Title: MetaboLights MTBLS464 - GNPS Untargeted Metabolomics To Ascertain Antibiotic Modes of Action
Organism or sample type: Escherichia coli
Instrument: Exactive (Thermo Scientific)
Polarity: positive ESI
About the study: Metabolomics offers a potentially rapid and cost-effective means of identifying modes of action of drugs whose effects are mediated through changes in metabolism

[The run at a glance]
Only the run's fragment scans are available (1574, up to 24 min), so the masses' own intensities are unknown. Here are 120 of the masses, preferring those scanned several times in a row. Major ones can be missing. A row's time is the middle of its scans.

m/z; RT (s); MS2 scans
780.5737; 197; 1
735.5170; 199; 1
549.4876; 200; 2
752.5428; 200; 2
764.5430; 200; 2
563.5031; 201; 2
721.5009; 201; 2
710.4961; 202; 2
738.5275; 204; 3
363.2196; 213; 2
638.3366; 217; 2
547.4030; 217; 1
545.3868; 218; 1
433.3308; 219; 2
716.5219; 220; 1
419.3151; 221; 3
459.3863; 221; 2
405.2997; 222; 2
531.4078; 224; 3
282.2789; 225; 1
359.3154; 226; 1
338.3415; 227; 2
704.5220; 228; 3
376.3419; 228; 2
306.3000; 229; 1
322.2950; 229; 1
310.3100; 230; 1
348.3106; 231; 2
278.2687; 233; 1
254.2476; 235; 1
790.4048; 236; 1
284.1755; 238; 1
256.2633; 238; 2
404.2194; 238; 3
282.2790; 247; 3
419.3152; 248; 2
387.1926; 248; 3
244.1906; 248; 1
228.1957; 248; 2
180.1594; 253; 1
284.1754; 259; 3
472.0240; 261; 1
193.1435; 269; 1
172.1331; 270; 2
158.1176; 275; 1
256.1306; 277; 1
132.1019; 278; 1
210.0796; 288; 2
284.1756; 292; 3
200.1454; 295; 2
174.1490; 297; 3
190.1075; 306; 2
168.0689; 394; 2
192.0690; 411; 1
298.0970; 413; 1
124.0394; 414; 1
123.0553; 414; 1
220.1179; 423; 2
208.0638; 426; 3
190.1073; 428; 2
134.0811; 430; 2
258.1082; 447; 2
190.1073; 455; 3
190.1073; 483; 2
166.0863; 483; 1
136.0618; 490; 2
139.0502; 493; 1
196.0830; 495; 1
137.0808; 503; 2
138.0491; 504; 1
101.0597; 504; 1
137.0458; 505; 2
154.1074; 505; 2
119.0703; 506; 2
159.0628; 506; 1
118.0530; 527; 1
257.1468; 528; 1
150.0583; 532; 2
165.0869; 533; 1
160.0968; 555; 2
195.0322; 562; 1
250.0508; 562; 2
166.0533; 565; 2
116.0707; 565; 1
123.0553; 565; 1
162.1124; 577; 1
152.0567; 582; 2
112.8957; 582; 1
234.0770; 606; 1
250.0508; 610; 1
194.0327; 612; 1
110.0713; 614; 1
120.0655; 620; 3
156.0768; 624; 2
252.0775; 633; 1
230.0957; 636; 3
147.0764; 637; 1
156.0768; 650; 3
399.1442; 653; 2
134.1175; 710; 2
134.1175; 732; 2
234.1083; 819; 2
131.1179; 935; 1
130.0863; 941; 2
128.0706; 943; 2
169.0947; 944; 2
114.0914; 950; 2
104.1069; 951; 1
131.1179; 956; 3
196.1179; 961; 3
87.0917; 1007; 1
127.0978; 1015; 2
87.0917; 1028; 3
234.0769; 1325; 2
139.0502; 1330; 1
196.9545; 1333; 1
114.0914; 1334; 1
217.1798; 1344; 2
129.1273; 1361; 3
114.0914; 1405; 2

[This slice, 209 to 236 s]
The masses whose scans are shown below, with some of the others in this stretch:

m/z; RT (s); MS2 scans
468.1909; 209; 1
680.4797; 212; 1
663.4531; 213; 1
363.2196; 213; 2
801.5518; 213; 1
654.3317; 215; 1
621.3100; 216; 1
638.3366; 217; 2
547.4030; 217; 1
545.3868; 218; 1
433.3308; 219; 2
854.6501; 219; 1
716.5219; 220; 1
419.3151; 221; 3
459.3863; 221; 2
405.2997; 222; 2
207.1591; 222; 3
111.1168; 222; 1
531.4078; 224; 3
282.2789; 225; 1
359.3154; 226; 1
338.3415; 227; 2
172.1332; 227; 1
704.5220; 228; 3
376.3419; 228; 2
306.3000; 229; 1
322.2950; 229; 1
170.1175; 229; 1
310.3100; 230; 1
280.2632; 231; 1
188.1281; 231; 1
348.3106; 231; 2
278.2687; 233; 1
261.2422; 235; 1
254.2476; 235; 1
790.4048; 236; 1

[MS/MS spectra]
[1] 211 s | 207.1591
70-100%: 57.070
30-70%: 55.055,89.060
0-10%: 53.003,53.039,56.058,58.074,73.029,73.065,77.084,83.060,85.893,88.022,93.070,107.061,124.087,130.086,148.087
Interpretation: [M+H]+ of C10H22O4; a weak lead is Triethylene glycol monobutyl ether, CCCCOCCOCCOCCO or something close to it. Class: Organooxygen compounds.
Annotated peaks:
- m/z 53.003 C3HO+
- m/z 55.055 C4H7+
- m/z 57.070 C4H9+
- m/z 89.060 C4H9O2+
Chance of each structure for C10H22O4 [M+H]+:
- Triethylene glycol monobutyl ether, CCCCOCCOCCOCCO: 0.38
- none of these: 0.62

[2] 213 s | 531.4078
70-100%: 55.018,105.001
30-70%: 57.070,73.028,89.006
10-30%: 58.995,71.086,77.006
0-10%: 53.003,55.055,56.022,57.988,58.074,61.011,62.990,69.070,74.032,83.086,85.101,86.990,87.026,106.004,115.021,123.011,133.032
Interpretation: Tentative composition C30H59O5S+. Class: Carboxylic acids and derivatives.
Annotated peaks:
- m/z 55.018 C3H3O+
- m/z 55.055 C4H7+
- m/z 57.070 C4H9+
- m/z 58.995 C2H3S+
- m/z 61.011 C2H5S+
- m/z 62.990 CH3OS+
- m/z 69.070 C5H9+
- m/z 71.086 C5H11+
- m/z 73.028 C3H5O2+
- m/z 77.006 C2H5OS+
- m/z 85.101 C6H13+
- m/z 87.026 C4H7S+
- m/z 89.006 C3H5OS+
- m/z 105.001 C3H5O2S+
- m/z 115.021 C5H7OS+

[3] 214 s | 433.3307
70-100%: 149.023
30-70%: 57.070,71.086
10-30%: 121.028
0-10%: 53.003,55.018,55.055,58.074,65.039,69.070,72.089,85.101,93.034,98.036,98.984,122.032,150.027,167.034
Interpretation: Likely formula C27H44O4 ([M+H]+, ion C27H45O4+). Class: Benzene and substituted derivatives.
Annotated peaks:
- m/z 53.003 C3HO+
- m/z 57.070 C4H9+
- m/z 65.039 C5H5+
- m/z 71.086 C5H11+
- m/z 85.101 C6H13+
- m/z 121.028 C7H5O2+
- m/z 149.023 C8H5O3+
Chance of each structure for C27H44O4 [M+H]+:
- CC(C)CCCCCCCCOC(=O)c1ccccc1C(=O)OCCCCCC(C)C: 0.17
- CC(C)CCCCCCCOC(=O)c1ccccc1C(=O)OCCCCCCC(C)C: 0.14
- 2-O-decyl 1-O-nonyl benzene-1,2-dicarboxylate, CCCCCCCCCCOC(=O)c1ccccc1C(=O)OCCCCCCCCC: 0.10
- 2-O-(8-methylnonyl) 1-O-nonyl benzene-1,2-dicarboxylate, CCCCCCCCCOC(=O)c1ccccc1C(=O)OCCCCCCCC(C)C: 0.05
- none of these: 0.54

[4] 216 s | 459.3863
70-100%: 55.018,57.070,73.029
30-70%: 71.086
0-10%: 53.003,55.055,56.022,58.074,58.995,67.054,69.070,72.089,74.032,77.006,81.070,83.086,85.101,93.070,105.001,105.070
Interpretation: Fragments with one fitting formula: 85.101 C6H13+, 73.029 C3H5O2+, 71.086 C5H11+, 57.070 C4H9+, 55.055 C4H7+, 55.018 C3H3O+. Ranked ion formulas (unconfirmed): C27H55O3S+ 0.45.

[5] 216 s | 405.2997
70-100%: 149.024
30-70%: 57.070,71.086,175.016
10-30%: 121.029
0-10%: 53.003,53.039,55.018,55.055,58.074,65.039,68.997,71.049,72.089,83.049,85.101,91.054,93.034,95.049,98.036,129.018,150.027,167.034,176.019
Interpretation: Likely formula C25H40O4 ([M+H]+, ion C25H41O4+). Class: Benzene and substituted derivatives.
Annotated peaks:
- m/z 53.003 C3HO+
- m/z 53.039 C4H5+
- m/z 57.070 C4H9+
- m/z 65.039 C5H5+
- m/z 71.086 C5H11+
- m/z 85.101 C6H13+
- m/z 91.054 C7H7+
- m/z 121.029 C7H5O2+
- m/z 149.024 C8H5O3+
Chance of each structure for C25H40O4 [M+H]+:
- 1-O-heptyl 2-O-(8-methylnonyl) benzene-1,2-dicarboxylate, CCCCCCCOC(=O)c1ccccc1C(=O)OCCCCCCCC(C)C: 0.20
- CC(C)CCCCCCCOC(=O)c1ccccc1C(=O)OCCCCC(C)C (in silico): 0.10
- CC(C)CCCCCCOC(=O)c1ccccc1C(=O)OCCCCCC(C)C: 0.05
- CCCCCCCCCCOC(=O)c1ccccc1C(=O)OC(C(C)C)C(C)C: 0.04
- none of these: 0.61

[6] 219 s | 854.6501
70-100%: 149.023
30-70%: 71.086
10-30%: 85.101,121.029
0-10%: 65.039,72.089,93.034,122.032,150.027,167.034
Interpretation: [2M+NH4]+ of C26H42O4; a weak lead is Diisononyl phthalate, CC(C)CCCCCCOC(=O)c1ccccc1C(=O)OCCCCCCC(C)C or something close to it. Class: Benzene and substituted derivatives. This ion alone may not settle the call.
Annotated peaks:
- m/z 65.039 C5H5+
- m/z 71.086 C5H11+
- m/z 85.101 C6H13+
- m/z 121.029 C7H5O2+
- m/z 149.023 C8H5O3+

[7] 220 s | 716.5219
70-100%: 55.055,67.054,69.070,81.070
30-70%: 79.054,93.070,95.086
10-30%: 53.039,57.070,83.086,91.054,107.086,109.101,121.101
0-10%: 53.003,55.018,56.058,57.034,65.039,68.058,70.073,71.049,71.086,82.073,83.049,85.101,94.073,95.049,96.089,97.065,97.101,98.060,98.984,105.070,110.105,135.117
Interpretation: The ion is C39H75NO8P+. Class: Glycerophospholipids.
Annotated peaks:
- m/z 53.003 C3HO+
- m/z 53.039 C4H5+
- m/z 55.055 C4H7+
- m/z 57.070 C4H9+
- m/z 65.039 C5H5+
- m/z 67.054 C5H7+
- m/z 69.070 C5H9+
- m/z 71.086 C5H11+
- m/z 79.054 C6H7+
- m/z 81.070 C6H9+
- m/z 83.086 C6H11+
- m/z 91.054 C7H7+
- m/z 93.070 C7H9+
- m/z 95.086 C7H11+
- m/z 97.101 C7H13+
- m/z 98.060 C5H8NO+
- m/z 105.070 C8H9+
- m/z 107.086 C8H11+
- m/z 109.101 C8H13+
- m/z 121.101 C9H13+
- m/z 135.117 C10H15+

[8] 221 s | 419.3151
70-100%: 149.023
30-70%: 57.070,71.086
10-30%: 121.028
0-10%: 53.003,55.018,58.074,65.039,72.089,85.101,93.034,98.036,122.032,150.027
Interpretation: Elutes with scan 6, and the two masses fit one molecule, C26H42O4, as [2M+NH4]+ there and [M+H]+ here. [M+H]+, C26H42O4, CC(C)CCCCCCOC(=O)c1ccccc1C(=O)OCCCCCCC(C)C, Diisononyl phthalate [level 2] Isomers are not excluded. (Benzenoids / Benzene and substituted derivatives).
Annotated peaks:
- m/z 57.070 C4H9+
- m/z 65.039 C5H5+
- m/z 71.086 C5H11+
- m/z 85.101 C6H13+
- m/z 93.034 C6H5O+
- m/z 121.028 C7H5O2+
- m/z 149.023 C8H5O3+

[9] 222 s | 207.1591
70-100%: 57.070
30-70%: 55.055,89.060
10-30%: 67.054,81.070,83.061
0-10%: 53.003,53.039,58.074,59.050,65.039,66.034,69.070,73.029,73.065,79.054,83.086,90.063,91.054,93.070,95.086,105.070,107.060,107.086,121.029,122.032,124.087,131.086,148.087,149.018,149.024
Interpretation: [M+H]+ of C10H22O4; a weak lead is Triethylene glycol monobutyl ether, CCCCOCCOCCOCCO or something close to it. Class: Organooxygen compounds.
Annotated peaks:
- m/z 53.003 C3HO+
- m/z 55.055 C4H7+
- m/z 57.070 C4H9+
- m/z 67.054 C5H7+
- m/z 79.054 C6H7+
- m/z 81.070 C6H9+
- m/z 89.060 C4H9O2+
- m/z 91.054 C7H7+
- m/z 93.070 C7H9+
- m/z 95.086 C7H11+
Chance of each structure for C10H22O4 [M+H]+:
- Triethylene glycol monobutyl ether, CCCCOCCOCCOCCO: 0.37
- none of these: 0.63

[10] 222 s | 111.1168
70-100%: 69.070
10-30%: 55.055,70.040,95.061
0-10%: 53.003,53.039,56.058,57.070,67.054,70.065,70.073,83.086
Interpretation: The ion is C8H15+.
Annotated peaks:
- m/z 55.055 C4H7+
- m/z 67.054 C5H7+
- m/z 69.070 C5H9+

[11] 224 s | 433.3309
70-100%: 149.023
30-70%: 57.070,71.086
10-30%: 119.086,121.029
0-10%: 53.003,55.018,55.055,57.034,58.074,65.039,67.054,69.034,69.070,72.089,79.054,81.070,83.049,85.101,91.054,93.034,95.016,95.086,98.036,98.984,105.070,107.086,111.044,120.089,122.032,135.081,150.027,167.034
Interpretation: Likely formula C27H44O4 ([M+H]+, ion C27H45O4+). Class: Benzene and substituted derivatives.
Annotated peaks:
- m/z 53.003 C3HO+
- m/z 57.070 C4H9+
- m/z 65.039 C5H5+
- m/z 71.086 C5H11+
- m/z 85.101 C6H13+
- m/z 91.054 C7H7+
- m/z 107.086 C8H11+
- m/z 119.086 C9H11+
- m/z 121.029 C7H5O2+
- m/z 149.023 C8H5O3+
Chance of each structure for C27H44O4 [M+H]+:
- CC(C)CCCCCCCCOC(=O)c1ccccc1C(=O)OCCCCCC(C)C: 0.17
- CC(C)CCCCCCCOC(=O)c1ccccc1C(=O)OCCCCCCC(C)C: 0.14
- 2-O-decyl 1-O-nonyl benzene-1,2-dicarboxylate, CCCCCCCCCCOC(=O)c1ccccc1C(=O)OCCCCCCCCC: 0.10
- 2-O-(8-methylnonyl) 1-O-nonyl benzene-1,2-dicarboxylate, CCCCCCCCCOC(=O)c1ccccc1C(=O)OCCCCCCCC(C)C: 0.05
- none of these: 0.54

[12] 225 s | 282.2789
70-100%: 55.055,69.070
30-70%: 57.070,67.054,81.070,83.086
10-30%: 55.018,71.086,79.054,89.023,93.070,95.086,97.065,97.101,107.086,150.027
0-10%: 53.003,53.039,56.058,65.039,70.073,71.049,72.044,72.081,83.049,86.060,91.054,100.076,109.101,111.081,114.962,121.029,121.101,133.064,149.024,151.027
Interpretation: The ion is C18H36NO+. Class: Fatty Acyls.
Annotated peaks:
- m/z 53.003 C3HO+
- m/z 53.039 C4H5+
- m/z 55.018 C3H3O+
- m/z 55.055 C4H7+
- m/z 57.070 C4H9+
- m/z 67.054 C5H7+
- m/z 69.070 C5H9+
- m/z 71.049 C4H7O+
- m/z 71.086 C5H11+
- m/z 72.044 C3H6NO+
- m/z 72.081 C4H10N+
- m/z 79.054 C6H7+
- m/z 81.070 C6H9+
- m/z 83.049 C5H7O+
- m/z 83.086 C6H11+
- m/z 86.060 C4H8NO+
- m/z 91.054 C7H7+
- m/z 93.070 C7H9+
- m/z 95.086 C7H11+
- m/z 97.065 C6H9O+
- m/z 97.101 C7H13+
- m/z 100.076 C5H10NO+
- m/z 107.086 C8H11+
- m/z 109.101 C8H13+
- m/z 111.081 C7H11O+
- m/z 121.101 C9H13+

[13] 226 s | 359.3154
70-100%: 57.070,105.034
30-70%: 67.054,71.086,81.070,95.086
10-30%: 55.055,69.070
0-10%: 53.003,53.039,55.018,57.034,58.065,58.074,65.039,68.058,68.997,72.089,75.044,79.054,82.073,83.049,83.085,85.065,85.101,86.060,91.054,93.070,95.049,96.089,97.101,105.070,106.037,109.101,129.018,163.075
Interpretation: C21H42O4, [M+H]+: MG 18:0 or an isomer (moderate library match). Belongs to monoacylglycerol.
Annotated peaks:
- m/z 53.003 C3HO+
- m/z 55.055 C4H7+
- m/z 57.034 C3H5O+
- m/z 57.070 C4H9+
- m/z 67.054 C5H7+
- m/z 69.070 C5H9+
- m/z 71.086 C5H11+
- m/z 75.044 C3H7O2+
- m/z 79.054 C6H7+
- m/z 81.070 C6H9+
- m/z 83.085 C6H11+
- m/z 85.065 C5H9O+
- m/z 85.101 C6H13+
- m/z 93.070 C7H9+
- m/z 95.086 C7H11+
- m/z 97.101 C7H13+
- m/z 109.101 C8H13+

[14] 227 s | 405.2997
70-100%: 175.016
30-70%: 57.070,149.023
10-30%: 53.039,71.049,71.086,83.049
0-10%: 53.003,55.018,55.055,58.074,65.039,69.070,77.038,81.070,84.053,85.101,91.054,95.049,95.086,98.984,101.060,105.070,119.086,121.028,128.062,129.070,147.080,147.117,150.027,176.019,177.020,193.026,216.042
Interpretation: Tentative composition C25H41O4+.
Annotated peaks:
- m/z 53.039 C4H5+
- m/z 55.055 C4H7+
- m/z 57.070 C4H9+
- m/z 71.049 C4H7O+
- m/z 71.086 C5H11+
- m/z 83.049 C5H7O+
- m/z 91.054 C7H7+
- m/z 121.028 C7H5O2+
- m/z 147.117 C11H15+
- m/z 149.023 C8H5O3+

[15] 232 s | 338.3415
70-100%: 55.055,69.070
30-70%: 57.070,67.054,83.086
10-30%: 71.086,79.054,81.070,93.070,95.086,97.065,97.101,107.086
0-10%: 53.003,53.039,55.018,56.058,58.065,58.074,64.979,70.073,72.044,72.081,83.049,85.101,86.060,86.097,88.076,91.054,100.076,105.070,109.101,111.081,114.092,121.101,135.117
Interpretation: The ion is C22H44NO+. Class: Fatty Acyls.
Annotated peaks:
- m/z 53.003 C3HO+
- m/z 53.039 C4H5+
- m/z 55.018 C3H3O+
- m/z 55.055 C4H7+
- m/z 57.070 C4H9+
- m/z 67.054 C5H7+
- m/z 69.070 C5H9+
- m/z 71.086 C5H11+
- m/z 72.044 C3H6NO+
- m/z 72.081 C4H10N+
- m/z 79.054 C6H7+
- m/z 81.070 C6H9+
- m/z 83.049 C5H7O+
- m/z 83.086 C6H11+
- m/z 86.060 C4H8NO+
- m/z 91.054 C7H7+
- m/z 93.070 C7H9+
- m/z 95.086 C7H11+
- m/z 97.065 C6H9O+
- m/z 97.101 C7H13+
- m/z 100.076 C5H10NO+
- m/z 107.086 C8H11+
- m/z 109.101 C8H13+
- m/z 111.081 C7H11O+
- m/z 121.101 C9H13+

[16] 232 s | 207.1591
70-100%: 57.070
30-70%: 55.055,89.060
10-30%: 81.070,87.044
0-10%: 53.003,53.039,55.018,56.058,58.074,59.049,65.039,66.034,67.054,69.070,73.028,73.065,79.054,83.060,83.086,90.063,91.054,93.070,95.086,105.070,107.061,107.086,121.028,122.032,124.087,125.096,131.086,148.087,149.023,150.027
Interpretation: [M+H]+ of C10H22O4; a weak lead is Triethylene glycol monobutyl ether, CCCCOCCOCCOCCO or something close to it. Class: Organooxygen compounds.
Annotated peaks:
- m/z 53.003 C3HO+
- m/z 55.055 C4H7+
- m/z 57.070 C4H9+
- m/z 59.049 C3H7O+
- m/z 65.039 C5H5+
- m/z 67.054 C5H7+
- m/z 79.054 C6H7+
- m/z 81.070 C6H9+
- m/z 87.044 C4H7O2+
- m/z 89.060 C4H9O2+
- m/z 91.054 C7H7+
- m/z 93.070 C7H9+
- m/z 95.086 C7H11+
- m/z 107.086 C8H11+
Chance of each structure for C10H22O4 [M+H]+:
- Triethylene glycol monobutyl ether, CCCCOCCOCCOCCO: 0.36
- none of these: 0.64

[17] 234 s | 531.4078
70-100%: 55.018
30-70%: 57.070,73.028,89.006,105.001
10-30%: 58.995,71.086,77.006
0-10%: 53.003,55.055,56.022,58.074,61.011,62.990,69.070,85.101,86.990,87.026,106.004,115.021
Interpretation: Tentative composition C30H59O5S+. Class: Carboxylic acids and derivatives.
Annotated peaks:
- m/z 55.018 C3H3O+
- m/z 57.070 C4H9+
- m/z 58.995 C2H3S+
- m/z 61.011 C2H5S+
- m/z 62.990 CH3OS+
- m/z 71.086 C5H11+
- m/z 73.028 C3H5O2+
- m/z 77.006 C2H5OS+
- m/z 89.006 C3H5OS+
- m/z 105.001 C3H5O2S+
- m/z 115.021 C5H7OS+

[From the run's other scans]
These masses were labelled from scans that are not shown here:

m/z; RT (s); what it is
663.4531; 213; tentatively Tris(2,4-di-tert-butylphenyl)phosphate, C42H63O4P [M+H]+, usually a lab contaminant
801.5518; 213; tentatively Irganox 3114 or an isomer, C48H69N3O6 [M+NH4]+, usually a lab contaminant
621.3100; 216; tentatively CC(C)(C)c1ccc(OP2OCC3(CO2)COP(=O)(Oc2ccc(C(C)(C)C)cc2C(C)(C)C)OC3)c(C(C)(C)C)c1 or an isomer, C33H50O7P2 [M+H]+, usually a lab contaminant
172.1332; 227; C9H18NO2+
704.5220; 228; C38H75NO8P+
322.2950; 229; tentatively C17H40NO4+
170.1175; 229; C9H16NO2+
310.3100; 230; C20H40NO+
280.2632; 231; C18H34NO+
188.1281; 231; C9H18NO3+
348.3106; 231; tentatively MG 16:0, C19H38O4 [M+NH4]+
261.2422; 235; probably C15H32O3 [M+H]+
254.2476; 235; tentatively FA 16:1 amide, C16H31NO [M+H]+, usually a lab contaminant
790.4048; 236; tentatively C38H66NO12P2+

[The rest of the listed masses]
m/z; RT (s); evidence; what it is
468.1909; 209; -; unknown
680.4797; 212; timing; probably [M+NH4]+ of the molecule that gives 663.4531 (tentatively Tris(2,4-di-tert-butylphenyl)phosphate), usually a lab contaminant
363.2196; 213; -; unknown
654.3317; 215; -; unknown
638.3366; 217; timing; probably [M+NH4]+ of the molecule that gives 621.3100 (C33H50O7P2), usually a lab contaminant
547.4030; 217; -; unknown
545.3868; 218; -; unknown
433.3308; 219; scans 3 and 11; probably C27H44O4 [M+H]+
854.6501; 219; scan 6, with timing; probably [2M+NH4]+ of the molecule that gives 419.3151 (putatively Diisononyl phthalate or an isomer), usually a lab contaminant
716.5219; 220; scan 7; C39H75NO8P+
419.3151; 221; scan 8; putatively Diisononyl phthalate or an isomer, C26H42O4 [M+H]+, usually a lab contaminant
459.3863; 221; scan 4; unknown
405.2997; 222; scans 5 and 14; probably C25H40O4 [M+H]+
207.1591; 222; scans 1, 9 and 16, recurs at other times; tentatively Triethylene glycol monobutyl ether or an isomer, C10H22O4 [M+H]+, usually a lab contaminant (perhaps background, or a peak's tail)
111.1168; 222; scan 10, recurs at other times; C8H15+ (perhaps background, or a peak's tail)
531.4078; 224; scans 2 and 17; tentatively C30H59O5S+
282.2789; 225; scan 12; C18H36NO+
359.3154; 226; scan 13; tentatively MG 18:0 or an isomer, C21H42O4 [M+H]+
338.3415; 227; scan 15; C22H44NO+
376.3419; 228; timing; probably [M+NH4]+ of the molecule that gives 359.3154 (tentatively MG 18:0 or an isomer)
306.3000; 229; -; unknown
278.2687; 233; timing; probably [M+NH4]+ of the molecule that gives 261.2422 (C15H32O3)

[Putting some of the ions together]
- At 213 s, 2 masses probably come from one molecule, tentatively Tris(2,4-di-tert-butylphenyl)phosphate (C42H63O4P), usually a lab contaminant: 663.4531 [M+H]+ and 680.4797 [M+NH4]+.
- At 216 s, 2 masses probably come from one molecule, tentatively CC(C)(C)c1ccc(OP2OCC3(CO2)COP(=O)(Oc2ccc(C(C)(C)C)cc2C(C)(C)C)OC3)c(C(C)(C)C)c1 or an isomer (C33H50O7P2), usually a lab contaminant: 621.3100 [M+H]+ and 638.3366 [M+NH4]+.
- At 221 s, 2 masses probably come from one molecule, putatively Diisononyl phthalate or an isomer (C26H42O4), usually a lab contaminant: 419.3151 [M+H]+ and 854.6501 [2M+NH4]+.
- At 226 s, 2 masses probably come from one molecule, tentatively MG 18:0 or an isomer (C21H42O4): 359.3154 [M+H]+ and 376.3419 [M+NH4]+.
- At 235 s, 2 masses probably come from one molecule, C15H32O3: 261.2422 [M+H]+ and 278.2687 [M+NH4]+.